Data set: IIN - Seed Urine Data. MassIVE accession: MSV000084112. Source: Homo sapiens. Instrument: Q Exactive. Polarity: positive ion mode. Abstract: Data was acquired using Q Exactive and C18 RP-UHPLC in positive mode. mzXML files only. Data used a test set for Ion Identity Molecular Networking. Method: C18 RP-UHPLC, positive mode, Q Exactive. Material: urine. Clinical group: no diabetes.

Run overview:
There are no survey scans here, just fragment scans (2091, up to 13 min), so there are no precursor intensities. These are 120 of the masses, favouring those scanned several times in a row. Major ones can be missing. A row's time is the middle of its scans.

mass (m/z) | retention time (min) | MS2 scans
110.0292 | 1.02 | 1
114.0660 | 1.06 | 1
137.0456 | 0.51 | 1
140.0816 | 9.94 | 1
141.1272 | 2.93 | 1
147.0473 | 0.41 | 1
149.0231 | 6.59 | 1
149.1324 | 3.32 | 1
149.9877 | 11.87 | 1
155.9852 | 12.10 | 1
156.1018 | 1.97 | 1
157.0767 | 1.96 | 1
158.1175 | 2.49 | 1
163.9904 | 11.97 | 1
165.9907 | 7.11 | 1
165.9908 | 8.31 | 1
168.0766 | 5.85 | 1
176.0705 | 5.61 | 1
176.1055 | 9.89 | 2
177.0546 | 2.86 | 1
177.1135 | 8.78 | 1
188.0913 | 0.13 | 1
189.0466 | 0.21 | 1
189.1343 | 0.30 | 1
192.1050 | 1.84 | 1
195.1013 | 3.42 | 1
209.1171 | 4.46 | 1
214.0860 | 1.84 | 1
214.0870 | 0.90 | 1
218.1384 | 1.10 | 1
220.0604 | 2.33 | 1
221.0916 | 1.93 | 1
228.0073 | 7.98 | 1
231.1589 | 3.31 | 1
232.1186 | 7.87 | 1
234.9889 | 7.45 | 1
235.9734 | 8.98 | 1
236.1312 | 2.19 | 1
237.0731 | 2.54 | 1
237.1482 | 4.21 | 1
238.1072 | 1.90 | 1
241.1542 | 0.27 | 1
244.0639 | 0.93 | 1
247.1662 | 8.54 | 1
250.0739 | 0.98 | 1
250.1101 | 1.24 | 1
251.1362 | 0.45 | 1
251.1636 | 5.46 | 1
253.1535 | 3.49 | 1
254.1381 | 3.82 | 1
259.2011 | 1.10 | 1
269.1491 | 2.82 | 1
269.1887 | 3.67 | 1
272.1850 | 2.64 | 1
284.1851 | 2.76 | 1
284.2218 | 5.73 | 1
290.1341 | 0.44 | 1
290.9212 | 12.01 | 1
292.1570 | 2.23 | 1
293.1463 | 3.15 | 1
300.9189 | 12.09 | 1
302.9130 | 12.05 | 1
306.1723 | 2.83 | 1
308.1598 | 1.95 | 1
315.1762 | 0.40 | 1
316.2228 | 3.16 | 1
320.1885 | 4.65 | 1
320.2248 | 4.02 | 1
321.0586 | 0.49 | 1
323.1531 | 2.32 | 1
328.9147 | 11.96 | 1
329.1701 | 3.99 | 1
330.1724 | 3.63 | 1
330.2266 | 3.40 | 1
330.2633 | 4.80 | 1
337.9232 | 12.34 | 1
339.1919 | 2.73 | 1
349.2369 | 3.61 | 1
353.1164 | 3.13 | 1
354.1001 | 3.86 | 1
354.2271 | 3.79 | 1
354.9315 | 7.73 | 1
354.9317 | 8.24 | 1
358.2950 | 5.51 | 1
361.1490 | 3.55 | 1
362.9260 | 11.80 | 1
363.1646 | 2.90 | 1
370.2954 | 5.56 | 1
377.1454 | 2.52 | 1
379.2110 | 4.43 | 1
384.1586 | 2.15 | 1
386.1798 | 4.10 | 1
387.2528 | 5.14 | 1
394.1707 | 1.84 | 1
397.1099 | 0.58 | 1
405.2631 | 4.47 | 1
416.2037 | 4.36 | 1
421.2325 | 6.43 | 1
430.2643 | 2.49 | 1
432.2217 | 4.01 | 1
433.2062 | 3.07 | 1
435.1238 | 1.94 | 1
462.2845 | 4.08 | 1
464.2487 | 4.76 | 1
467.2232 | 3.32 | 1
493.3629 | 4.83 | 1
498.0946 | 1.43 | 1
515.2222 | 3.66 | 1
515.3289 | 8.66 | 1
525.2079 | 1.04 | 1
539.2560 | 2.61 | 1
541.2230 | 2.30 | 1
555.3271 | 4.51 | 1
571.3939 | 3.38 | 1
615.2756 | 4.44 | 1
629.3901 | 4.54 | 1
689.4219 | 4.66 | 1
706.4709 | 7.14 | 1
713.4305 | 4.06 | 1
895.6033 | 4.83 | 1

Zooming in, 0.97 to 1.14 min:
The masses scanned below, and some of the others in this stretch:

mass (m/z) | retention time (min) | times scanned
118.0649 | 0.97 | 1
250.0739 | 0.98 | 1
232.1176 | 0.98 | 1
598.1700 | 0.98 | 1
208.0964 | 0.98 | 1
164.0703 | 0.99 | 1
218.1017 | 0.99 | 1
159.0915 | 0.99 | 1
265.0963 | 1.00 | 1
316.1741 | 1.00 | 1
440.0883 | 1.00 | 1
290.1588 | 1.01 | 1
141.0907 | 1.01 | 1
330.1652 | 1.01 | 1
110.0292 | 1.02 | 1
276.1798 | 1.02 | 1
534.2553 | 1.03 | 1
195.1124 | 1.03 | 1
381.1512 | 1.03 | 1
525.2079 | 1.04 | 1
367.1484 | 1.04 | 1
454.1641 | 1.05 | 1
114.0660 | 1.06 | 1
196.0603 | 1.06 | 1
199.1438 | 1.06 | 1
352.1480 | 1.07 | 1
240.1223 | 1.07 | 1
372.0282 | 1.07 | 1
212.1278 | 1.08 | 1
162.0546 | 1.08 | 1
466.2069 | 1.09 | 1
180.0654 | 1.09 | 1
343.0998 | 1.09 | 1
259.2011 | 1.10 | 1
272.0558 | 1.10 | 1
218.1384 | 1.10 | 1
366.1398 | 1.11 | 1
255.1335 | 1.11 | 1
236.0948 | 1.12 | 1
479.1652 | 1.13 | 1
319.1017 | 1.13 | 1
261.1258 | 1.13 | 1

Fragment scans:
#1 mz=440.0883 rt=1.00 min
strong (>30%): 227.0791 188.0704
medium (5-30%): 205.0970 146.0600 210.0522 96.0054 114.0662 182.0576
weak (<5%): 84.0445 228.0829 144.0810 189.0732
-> By mass alone: 114.0662 C4H8N3O+. Formula candidates: C12H18N5O13+, score 0.25.

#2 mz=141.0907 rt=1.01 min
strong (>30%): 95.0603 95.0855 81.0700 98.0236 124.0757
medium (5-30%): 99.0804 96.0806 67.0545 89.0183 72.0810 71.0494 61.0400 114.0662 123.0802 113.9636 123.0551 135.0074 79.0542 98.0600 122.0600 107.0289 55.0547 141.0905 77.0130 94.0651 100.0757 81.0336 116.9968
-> Likely formula C8H12O2 ([M+H]+, ion C8H13O2+).

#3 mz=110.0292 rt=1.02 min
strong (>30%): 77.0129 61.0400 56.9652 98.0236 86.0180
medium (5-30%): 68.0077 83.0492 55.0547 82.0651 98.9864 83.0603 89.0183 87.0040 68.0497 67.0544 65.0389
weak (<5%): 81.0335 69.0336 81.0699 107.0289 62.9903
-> Unknown.

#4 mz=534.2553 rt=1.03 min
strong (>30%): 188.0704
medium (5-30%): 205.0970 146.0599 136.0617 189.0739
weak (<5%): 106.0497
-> The ion is C25H36N5O8+. (p = 0.90).
Assigned peaks:
- m/z 136.0617 C5H6N5+
- m/z 146.0599 C9H8NO+
- m/z 188.0704 C11H10NO2+
- m/z 205.0970 C11H13N2O2+

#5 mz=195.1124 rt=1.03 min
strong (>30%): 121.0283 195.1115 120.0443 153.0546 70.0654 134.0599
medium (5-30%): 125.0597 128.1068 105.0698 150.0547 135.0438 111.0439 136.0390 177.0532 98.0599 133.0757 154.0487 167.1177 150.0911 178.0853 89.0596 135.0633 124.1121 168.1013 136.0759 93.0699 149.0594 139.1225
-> Likely formula C10H14N2O2 ([M+H]+, ion C10H15N2O2+). (p = 0.90).
Assigned peaks:
- m/z 70.0654 C4H8N+ loss of C6H7NO2
- m/z 93.0699 C7H9+ loss of C3H6N2O2
- m/z 98.0599 C5H8NO+ loss of C5H7NO
- m/z 105.0698 C8H9+ loss of C2H6N2O2
- m/z 111.0439 C6H7O2+ loss of C4H8N2
- m/z 120.0443 C7H6NO+ loss of C3H9NO
- m/z 121.0283 C7H5O2+ loss of C3H10N2
- m/z 124.1121 C8H14N+ loss of C2HNO2
- m/z 125.0597 C7H9O2+ loss of C3H6N2
- m/z 128.1068 C7H14NO+ loss of C3HNO
- m/z 133.0757 C8H9N2+ loss of C2H6O2
- m/z 134.0599 C8H8NO+ loss of C2H7NO
- m/z 135.0438 C8H7O2+ loss of C2H8N2
- m/z 136.0390 C7H6NO2+ loss of C3H9N
- m/z 136.0759 C8H10NO+ loss of C2H5NO
- m/z 139.1225 C8H15N2+ loss of C2O2
- m/z 149.0594 C9H9O2+ loss of CH6N2
- m/z 150.0547 C8H8NO2+ loss of C2H7N
- m/z 150.0911 C9H12NO+ loss of CH3NO
- m/z 167.1177 C9H15N2O+ loss of CO
- m/z 168.1013 C9H14NO2+ loss of HCN
- m/z 178.0853 C10H12NO2+ loss of NH3
- m/z 195.1115 C10H15N2O2+ (precursor)

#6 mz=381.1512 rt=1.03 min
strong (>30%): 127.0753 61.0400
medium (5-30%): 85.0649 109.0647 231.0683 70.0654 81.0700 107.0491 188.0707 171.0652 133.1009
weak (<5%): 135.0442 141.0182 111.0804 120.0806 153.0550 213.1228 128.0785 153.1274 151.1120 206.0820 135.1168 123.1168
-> By mass alone: 133.1009 C10H13+, 127.0753 C7H11O2+, 109.0647 C7H9O+, 107.0491 C7H7O+, 85.0649 C5H9O+, 81.0700 C6H9+, 70.0654 C4H8N+. Formula candidates: C14H25N2O10+, score 0.11.

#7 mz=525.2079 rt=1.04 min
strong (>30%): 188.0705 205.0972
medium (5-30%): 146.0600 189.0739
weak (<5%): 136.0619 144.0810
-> Not annotated.

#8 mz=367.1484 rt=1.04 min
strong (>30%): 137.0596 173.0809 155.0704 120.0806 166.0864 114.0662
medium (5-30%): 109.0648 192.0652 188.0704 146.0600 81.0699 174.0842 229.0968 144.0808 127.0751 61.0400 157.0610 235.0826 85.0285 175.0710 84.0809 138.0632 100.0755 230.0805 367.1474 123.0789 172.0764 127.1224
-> Likely formula C17H22N2O7 ([M+H]+, ion C17H23N2O7+). This scan alone may not settle the call. (p = 0.71).
Assigned peaks:
- m/z 81.0699 C6H9+
- m/z 84.0809 C5H10N+
- m/z 85.0285 C4H5O2+
- m/z 100.0755 C5H10NO+
- m/z 109.0648 C7H9O+
- m/z 120.0806 C8H10N+
- m/z 127.0751 C7H11O2+
- m/z 127.1224 C7H15N2+
- m/z 137.0596 C8H9O2+
- m/z 144.0808 C10H10N+
- m/z 146.0600 C9H8NO+
- m/z 155.0704 C8H11O3+
- m/z 157.0610 C6H9N2O3+
- m/z 166.0864 C9H12NO2+
- m/z 172.0764 C11H10NO+ loss of C6H13NO6
- m/z 173.0809 C8H13O4+ loss of C9H10N2O3
- m/z 175.0710 C6H11N2O4+ loss of C11H12O3
- m/z 188.0704 C11H10NO2+ loss of C6H13NO5
- m/z 192.0652 C10H10NO3+ loss of C7H13NO4
- m/z 229.0968 C13H13N2O2+ loss of C4H10O5
- m/z 230.0805 C13H12NO3+ loss of C4H11NO4
- m/z 235.0826 C12H13NO4+•
- m/z 367.1474 C17H23N2O7+ (precursor)

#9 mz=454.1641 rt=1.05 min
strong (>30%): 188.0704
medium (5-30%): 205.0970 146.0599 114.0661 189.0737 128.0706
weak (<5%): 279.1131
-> Best ion formula, uncertain: C19H25N4O9+. What was isolated is the M+1 isotope of that ion. (p = 0.66)

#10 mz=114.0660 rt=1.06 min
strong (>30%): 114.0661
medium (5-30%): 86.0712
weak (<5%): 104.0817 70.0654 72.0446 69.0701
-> Likely formula C4H7N3O ([M+H]+, ion C4H8N3O+). (p = 0.90).
Candidates for C4H7N3O [M+H]+, with the chance of each:
- Creatinine, Cn1cc(O)nc1N, p=0.20
- other, p=0.80
Assigned peaks:
- m/z 72.0446 C3H6NO+ loss of CH2N2
- m/z 86.0712 C3H8N3+ loss of CO
- m/z 114.0661 C4H8N3O+ (precursor)

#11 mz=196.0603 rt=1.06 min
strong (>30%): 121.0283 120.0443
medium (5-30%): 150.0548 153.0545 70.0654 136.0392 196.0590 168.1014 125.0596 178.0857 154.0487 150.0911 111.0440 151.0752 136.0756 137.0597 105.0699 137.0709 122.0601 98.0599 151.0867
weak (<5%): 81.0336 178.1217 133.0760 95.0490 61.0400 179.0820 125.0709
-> Likely formula C9H9NO4 ([M+H]+, ion C9H10NO4+). (p = 1.00).
Candidates for C9H9NO4 [M+H]+, with the chance of each:
- Salicyluric acid, O=C(O)CNC(=O)c1ccccc1O, p=0.17
- m-Hydroxyhippuric acid, O=C(O)CNC(=O)c1cccc(O)c1, p=0.13
- 4-Hydroxyhippuric acid, O=C(O)CNC(=O)c1ccc(O)cc1, p=0.06
- other, p=0.64
Assigned peaks:
- m/z 81.0336 C5H5O+ loss of C4H5NO3
- m/z 95.0490 C6H7O+ loss of C3H3NO3
- m/z 98.0599 C5H8NO+ loss of C4H2O3
- m/z 105.0699 C8H9+ loss of CHNO4
- m/z 111.0440 C6H7O2+ loss of C3H3NO2
- m/z 120.0443 C7H6NO+ loss of C2H4O3
- m/z 121.0283 C7H5O2+ loss of C2H5NO2
- m/z 122.0601 C7H8NO+ loss of C2H2O3
- m/z 125.0596 C7H9O2+ loss of C2HNO2
- m/z 136.0392 C7H6NO2+ loss of C2H4O2
- m/z 137.0597 C8H9O2+ loss of CHNO2
- m/z 150.0548 C8H8NO2+ loss of CH2O2
- m/z 153.0545 C8H9O3+ loss of HNCO
- m/z 196.0590 C9H10NO4+ (precursor)

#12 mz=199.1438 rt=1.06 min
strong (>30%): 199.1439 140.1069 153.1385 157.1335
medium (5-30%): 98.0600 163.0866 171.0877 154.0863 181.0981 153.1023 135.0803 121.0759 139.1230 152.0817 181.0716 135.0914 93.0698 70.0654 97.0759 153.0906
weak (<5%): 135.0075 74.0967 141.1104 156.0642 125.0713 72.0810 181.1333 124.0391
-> The ion is C10H19N2O2+. (p = 0.98).
Assigned peaks:
- m/z 70.0654 C4H8N+ loss of C6H11NO2
- m/z 72.0810 C4H10N+ loss of C6H9NO2
- m/z 74.0967 C4H12N+ loss of C6H7NO2
- m/z 93.0698 C7H9+ loss of C3H10N2O2
- m/z 97.0759 C5H9N2+ loss of C5H10O2
- m/z 98.0600 C5H8NO+ loss of C5H11NO
- m/z 121.0759 C7H9N2+
- m/z 125.0713 C6H9N2O+ loss of C4H10O
- m/z 135.0803 C9H11O+
- m/z 135.0914 C8H11N2+
- m/z 139.1230 C8H15N2+ loss of C2H4O2
- m/z 140.1069 C8H14NO+ loss of C2H5NO
- m/z 153.0906 C9H13O2+ loss of CH6N2
- m/z 153.1023 C8H13N2O+ loss of C2H6O
- m/z 153.1385 C9H17N2+ loss of CH2O2
- m/z 154.0863 C8H12NO2+ loss of C2H7N
- m/z 157.1335 C8H17N2O+ loss of C2H2O
- m/z 181.1333 C10H17N2O+ loss of H2O
- m/z 199.1439 C10H19N2O2+ (precursor)

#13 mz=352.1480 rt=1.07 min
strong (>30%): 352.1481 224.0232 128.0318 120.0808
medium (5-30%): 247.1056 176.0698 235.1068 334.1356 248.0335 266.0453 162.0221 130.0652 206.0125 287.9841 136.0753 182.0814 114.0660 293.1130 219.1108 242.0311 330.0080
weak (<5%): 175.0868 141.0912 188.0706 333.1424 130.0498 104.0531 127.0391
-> Likely formula C14H23N3O6 ([M+Na]+, ion C14H23N3NaO6+). (p = 0.90).
Assigned peaks:
- m/z 114.0660 C4H8N3O+
- m/z 120.0808 C8H10N+
- m/z 127.0391 C6H7O3+
- m/z 128.0318 C3H7NNaO3+
- m/z 130.0498 C5H8NO3+
- m/z 130.0652 C9H8N+
- m/z 136.0753 C8H10NO+
- m/z 141.0912 C8H13O2+
- m/z 175.0868 C10H11N2O+
- m/z 176.0698 C10H10NO2+
- m/z 182.0814 C9H12NO3+ loss of C5H11N2NaO3
- m/z 188.0706 C11H10NO2+
- m/z 219.1108 C10H16N2NaO2+ loss of C4H7NO4
- m/z 235.1068 C12H15N2O3+
- m/z 247.1056 C11H16N2NaO3+ loss of C3H7NO3
- m/z 293.1130 C14H17N2O5+
- m/z 334.1356 C14H21N3NaO5+ loss of H2O
- m/z 352.1481 C14H23N3NaO6+ (precursor)

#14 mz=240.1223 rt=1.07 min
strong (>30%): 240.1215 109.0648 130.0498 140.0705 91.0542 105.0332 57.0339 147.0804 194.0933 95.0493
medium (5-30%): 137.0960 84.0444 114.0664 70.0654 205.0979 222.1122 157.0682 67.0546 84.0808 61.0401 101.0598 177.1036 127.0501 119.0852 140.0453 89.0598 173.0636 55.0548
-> Likely formula C12H17NO4 ([M+H]+, ion C12H18NO4+). (p = 0.88).
Assigned peaks:
- m/z 55.0548 C4H7+ loss of C8H11NO4
- m/z 57.0339 C3H5O+ loss of C9H13NO3
- m/z 67.0546 C5H7+ loss of C7H11NO4
- m/z 70.0654 C4H8N+ loss of C8H10O4
- m/z 84.0444 C4H6NO+ loss of C8H12O3
- m/z 84.0808 C5H10N+ loss of C7H8O4
- m/z 89.0598 C4H9O2+ loss of C8H9NO2
- m/z 91.0542 C7H7+ loss of C5H11NO4
- m/z 95.0493 C6H7O+ loss of C6H11NO3
- m/z 101.0598 C5H9O2+ loss of C7H9NO2
- m/z 105.0332 C7H5O+ loss of C5H13NO3
- m/z 109.0648 C7H9O+ loss of C5H9NO3
- m/z 119.0852 C9H11+ loss of C3H7NO4
- m/z 130.0498 C5H8NO3+ loss of C7H10O
- m/z 137.0960 C9H13O+ loss of C3H5NO3
- m/z 140.0705 C7H10NO2+ loss of C5H8O2
- m/z 147.0804 C10H11O+ loss of C2H7NO3
- m/z 194.0933 C11H14O3+•
- m/z 222.1122 C12H16NO3+ loss of H2O
- m/z 240.1215 C12H18NO4+ (precursor)

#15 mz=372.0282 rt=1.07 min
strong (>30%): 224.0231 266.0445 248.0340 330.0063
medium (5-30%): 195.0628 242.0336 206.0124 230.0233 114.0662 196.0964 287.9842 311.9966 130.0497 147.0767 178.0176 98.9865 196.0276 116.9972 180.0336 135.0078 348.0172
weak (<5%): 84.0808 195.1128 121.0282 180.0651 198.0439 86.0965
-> By mass alone: 130.0497 C5H8NO3+, 114.0662 C4H8N3O+.

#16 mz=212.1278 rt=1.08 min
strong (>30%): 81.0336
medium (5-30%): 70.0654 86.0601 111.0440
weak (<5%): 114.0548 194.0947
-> The ion is C11H18NO3+. (p = 0.99). Likely class: Carboxylic acids and derivatives. May be an in-source fragment.
Assigned peaks:
- m/z 70.0654 C4H8N+ loss of C7H10O3
- m/z 81.0336 C5H5O+ loss of C6H13NO2
- m/z 86.0601 C4H8NO+ loss of C7H10O2
- m/z 111.0440 C6H7O2+ loss of C5H11NO
- m/z 114.0548 C5H8NO2+ loss of C6H10O

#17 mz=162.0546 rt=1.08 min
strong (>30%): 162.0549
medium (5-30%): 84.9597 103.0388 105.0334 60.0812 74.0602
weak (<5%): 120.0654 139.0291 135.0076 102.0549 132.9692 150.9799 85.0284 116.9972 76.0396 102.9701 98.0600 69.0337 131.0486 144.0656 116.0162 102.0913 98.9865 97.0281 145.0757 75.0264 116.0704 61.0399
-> Best ion formula, uncertain: C9H8NO2+.

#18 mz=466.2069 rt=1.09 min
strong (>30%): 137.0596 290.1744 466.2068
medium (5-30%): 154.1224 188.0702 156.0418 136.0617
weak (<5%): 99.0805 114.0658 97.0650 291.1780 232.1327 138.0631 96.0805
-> Losses from the precursor: C6H8O6 to 290.1744. By mass alone: 136.0617 C5H6N5+. Formula candidates: C24H28N5O5+, score 0.21.

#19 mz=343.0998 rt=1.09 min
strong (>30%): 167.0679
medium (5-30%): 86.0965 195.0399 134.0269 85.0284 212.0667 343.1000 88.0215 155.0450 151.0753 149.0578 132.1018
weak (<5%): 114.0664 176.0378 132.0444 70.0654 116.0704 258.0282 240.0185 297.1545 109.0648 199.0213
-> Losses from the precursor: C6H8O6 to 167.0679. By mass alone: 155.0450 C6H7N2O3+, 132.1018 C6H14NO2+, 86.0965 C5H12N+, 85.0284 C4H5O2+. Often a marker: 86.0965 (leucine or isoleucine immonium); isomers are possible.

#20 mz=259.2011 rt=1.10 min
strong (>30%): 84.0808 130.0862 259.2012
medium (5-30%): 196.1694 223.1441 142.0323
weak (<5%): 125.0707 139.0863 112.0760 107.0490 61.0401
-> Likely formula C13H26N2O3 ([M+H]+, ion C13H27N2O3+). (p = 0.95). Likely class: Carboxylic acids and derivatives.
Assigned peaks:
- m/z 84.0808 C5H10N+ loss of C8H17NO3
- m/z 125.0707 C6H9N2O+
- m/z 130.0862 C6H12NO2+ loss of C7H15NO
- m/z 196.1694 C12H22NO+ loss of CH5NO2
- m/z 259.2012 C13H27N2O3+ (precursor)

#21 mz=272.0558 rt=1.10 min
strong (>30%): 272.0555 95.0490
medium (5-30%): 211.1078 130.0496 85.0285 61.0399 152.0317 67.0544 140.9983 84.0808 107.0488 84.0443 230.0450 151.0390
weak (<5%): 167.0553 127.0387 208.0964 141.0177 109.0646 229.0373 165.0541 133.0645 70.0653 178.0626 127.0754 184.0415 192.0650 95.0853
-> Likely formula C9H15NO5S ([M+Na]+, ion C9H15NNaO5S+). This scan alone may not settle the call. (p = 0.75).
Assigned peaks:
- m/z 67.0544 C5H7+
- m/z 70.0653 C4H8N+
- m/z 84.0443 C4H6NO+ loss of C5H9NaO4S
- m/z 84.0808 C5H10N+ loss of C4H5NaO5S
- m/z 85.0285 C4H5O2+ loss of C5H10NNaO3S
- m/z 95.0490 C6H7O+ loss of C3H8NNaO4S
- m/z 95.0853 C7H11+ loss of C2H4NNaO5S
- m/z 107.0488 C7H7O+
- m/z 109.0646 C7H9O+ loss of C2H6NNaO4S
- m/z 127.0387 C6H7O3+ loss of C3H8NNaO2S
- m/z 127.0754 C7H11O2+ loss of C2H4NNaO3S
- m/z 130.0496 C5H8NO3+ loss of C4H7NaO2S
- m/z 133.0645 C9H9O+
- m/z 140.9983 C4H6NaO2S+ loss of C5H9NO3
- m/z 141.0177 C6H5O4+
- m/z 151.0390 C8H7O3+
- m/z 152.0317 C5H7NNaO3+ loss of C4H8O2S
- m/z 165.0541 C9H9O3+
- m/z 230.0450 C7H13NNaO4S+ loss of C2H2O
- m/z 272.0555 C9H15NNaO5S+ (precursor)

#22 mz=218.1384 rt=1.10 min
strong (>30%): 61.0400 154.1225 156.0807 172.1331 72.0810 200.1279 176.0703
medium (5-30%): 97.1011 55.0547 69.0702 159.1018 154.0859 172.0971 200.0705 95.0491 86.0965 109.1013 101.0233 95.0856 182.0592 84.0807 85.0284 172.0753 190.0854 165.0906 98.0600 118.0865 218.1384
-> The ion is C10H20NO4+. (p = 1.00). Likely class: Carboxylic acids and derivatives.
Assigned peaks:
- m/z 55.0547 C4H7+ loss of C6H13NO4
- m/z 69.0702 C5H9+ loss of C5H11NO4
- m/z 72.0810 C4H10N+ loss of C6H10O4
- m/z 84.0807 C5H10N+ loss of C5H10O4
- m/z 85.0284 C4H5O2+ loss of C6H15NO2
- m/z 86.0965 C5H12N+ loss of C5H8O4
- m/z 95.0491 C6H7O+
- m/z 95.0856 C7H11+ loss of C3H9NO4
- m/z 97.1011 C7H13+ loss of C3H7NO4
- m/z 98.0600 C5H8NO+ loss of C5H12O3
- m/z 101.0233 C4H5O3+ loss of C6H15NO
- m/z 109.1013 C8H13+ loss of C2H7NO4
- m/z 118.0865 C5H12NO2+ loss of C5H8O2
- m/z 154.0859 C8H12NO2+
- m/z 154.1225 C9H16NO+ loss of CH2O2 + H2O
- m/z 159.1018 C8H15O3+ loss of C2H5NO
- m/z 165.0906 C10H13O2+ loss of 2 H2O + NH3
- m/z 172.0971 C8H14NO3+ loss of C2H6O
- m/z 172.1331 C9H18NO2+ loss of CH2O2
- m/z 200.1279 C10H18NO3+ loss of H2O
- m/z 218.1384 C10H20NO4+ (precursor)

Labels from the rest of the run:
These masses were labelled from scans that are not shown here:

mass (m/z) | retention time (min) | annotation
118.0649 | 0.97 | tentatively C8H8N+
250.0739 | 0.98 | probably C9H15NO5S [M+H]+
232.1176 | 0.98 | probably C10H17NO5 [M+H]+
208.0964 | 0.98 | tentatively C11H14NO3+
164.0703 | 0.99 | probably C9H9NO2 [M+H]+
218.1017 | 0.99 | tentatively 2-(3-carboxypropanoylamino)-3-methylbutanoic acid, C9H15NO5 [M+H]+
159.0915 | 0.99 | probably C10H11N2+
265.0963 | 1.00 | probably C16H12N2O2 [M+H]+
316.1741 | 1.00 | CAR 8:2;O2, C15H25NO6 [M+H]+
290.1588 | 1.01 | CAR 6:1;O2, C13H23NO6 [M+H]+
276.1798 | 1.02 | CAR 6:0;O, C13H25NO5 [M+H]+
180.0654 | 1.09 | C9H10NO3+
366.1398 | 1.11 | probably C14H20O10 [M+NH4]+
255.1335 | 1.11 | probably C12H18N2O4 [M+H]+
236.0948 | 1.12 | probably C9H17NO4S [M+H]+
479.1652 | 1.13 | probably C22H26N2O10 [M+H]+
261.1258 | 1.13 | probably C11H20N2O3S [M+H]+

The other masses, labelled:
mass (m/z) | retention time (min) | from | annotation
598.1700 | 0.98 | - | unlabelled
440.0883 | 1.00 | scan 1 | unlabelled
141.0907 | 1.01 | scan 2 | probably C8H12O2 [M+H]+
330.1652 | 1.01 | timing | probably [M+H]+ of the molecule that gives 352.1480 (C14H23N3O6)
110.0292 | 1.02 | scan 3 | unlabelled
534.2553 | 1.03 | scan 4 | C25H36N5O8+
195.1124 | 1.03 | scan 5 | probably C10H14N2O2 [M+H]+
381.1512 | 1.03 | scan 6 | unlabelled
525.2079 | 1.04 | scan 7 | unlabelled
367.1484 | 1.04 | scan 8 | probably C17H22N2O7 [M+H]+
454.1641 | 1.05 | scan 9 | perhaps an isotope peak of C19H25N4O9+
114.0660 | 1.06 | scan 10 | probably C4H7N3O [M+H]+
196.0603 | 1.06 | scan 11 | probably C9H9NO4 [M+H]+
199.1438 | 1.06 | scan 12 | C10H19N2O2+
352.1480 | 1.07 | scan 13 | probably C14H23N3O6 [M+Na]+
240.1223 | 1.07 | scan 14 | probably C12H17NO4 [M+H]+
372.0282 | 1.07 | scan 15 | unlabelled
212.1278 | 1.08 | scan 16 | C11H18NO3+
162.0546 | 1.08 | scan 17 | tentatively C9H8NO2+
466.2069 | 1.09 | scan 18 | unlabelled
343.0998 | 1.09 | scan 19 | unlabelled
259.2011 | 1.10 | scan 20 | probably C13H26N2O3 [M+H]+
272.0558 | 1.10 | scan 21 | probably C9H15NO5S [M+Na]+
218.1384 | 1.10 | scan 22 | C10H20NO4+
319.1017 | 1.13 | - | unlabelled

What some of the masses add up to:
- At 1.07 min, 2 masses probably come from one molecule, C14H23N3O6: 352.1480 [M+Na]+ and 330.1652 [M+H]+.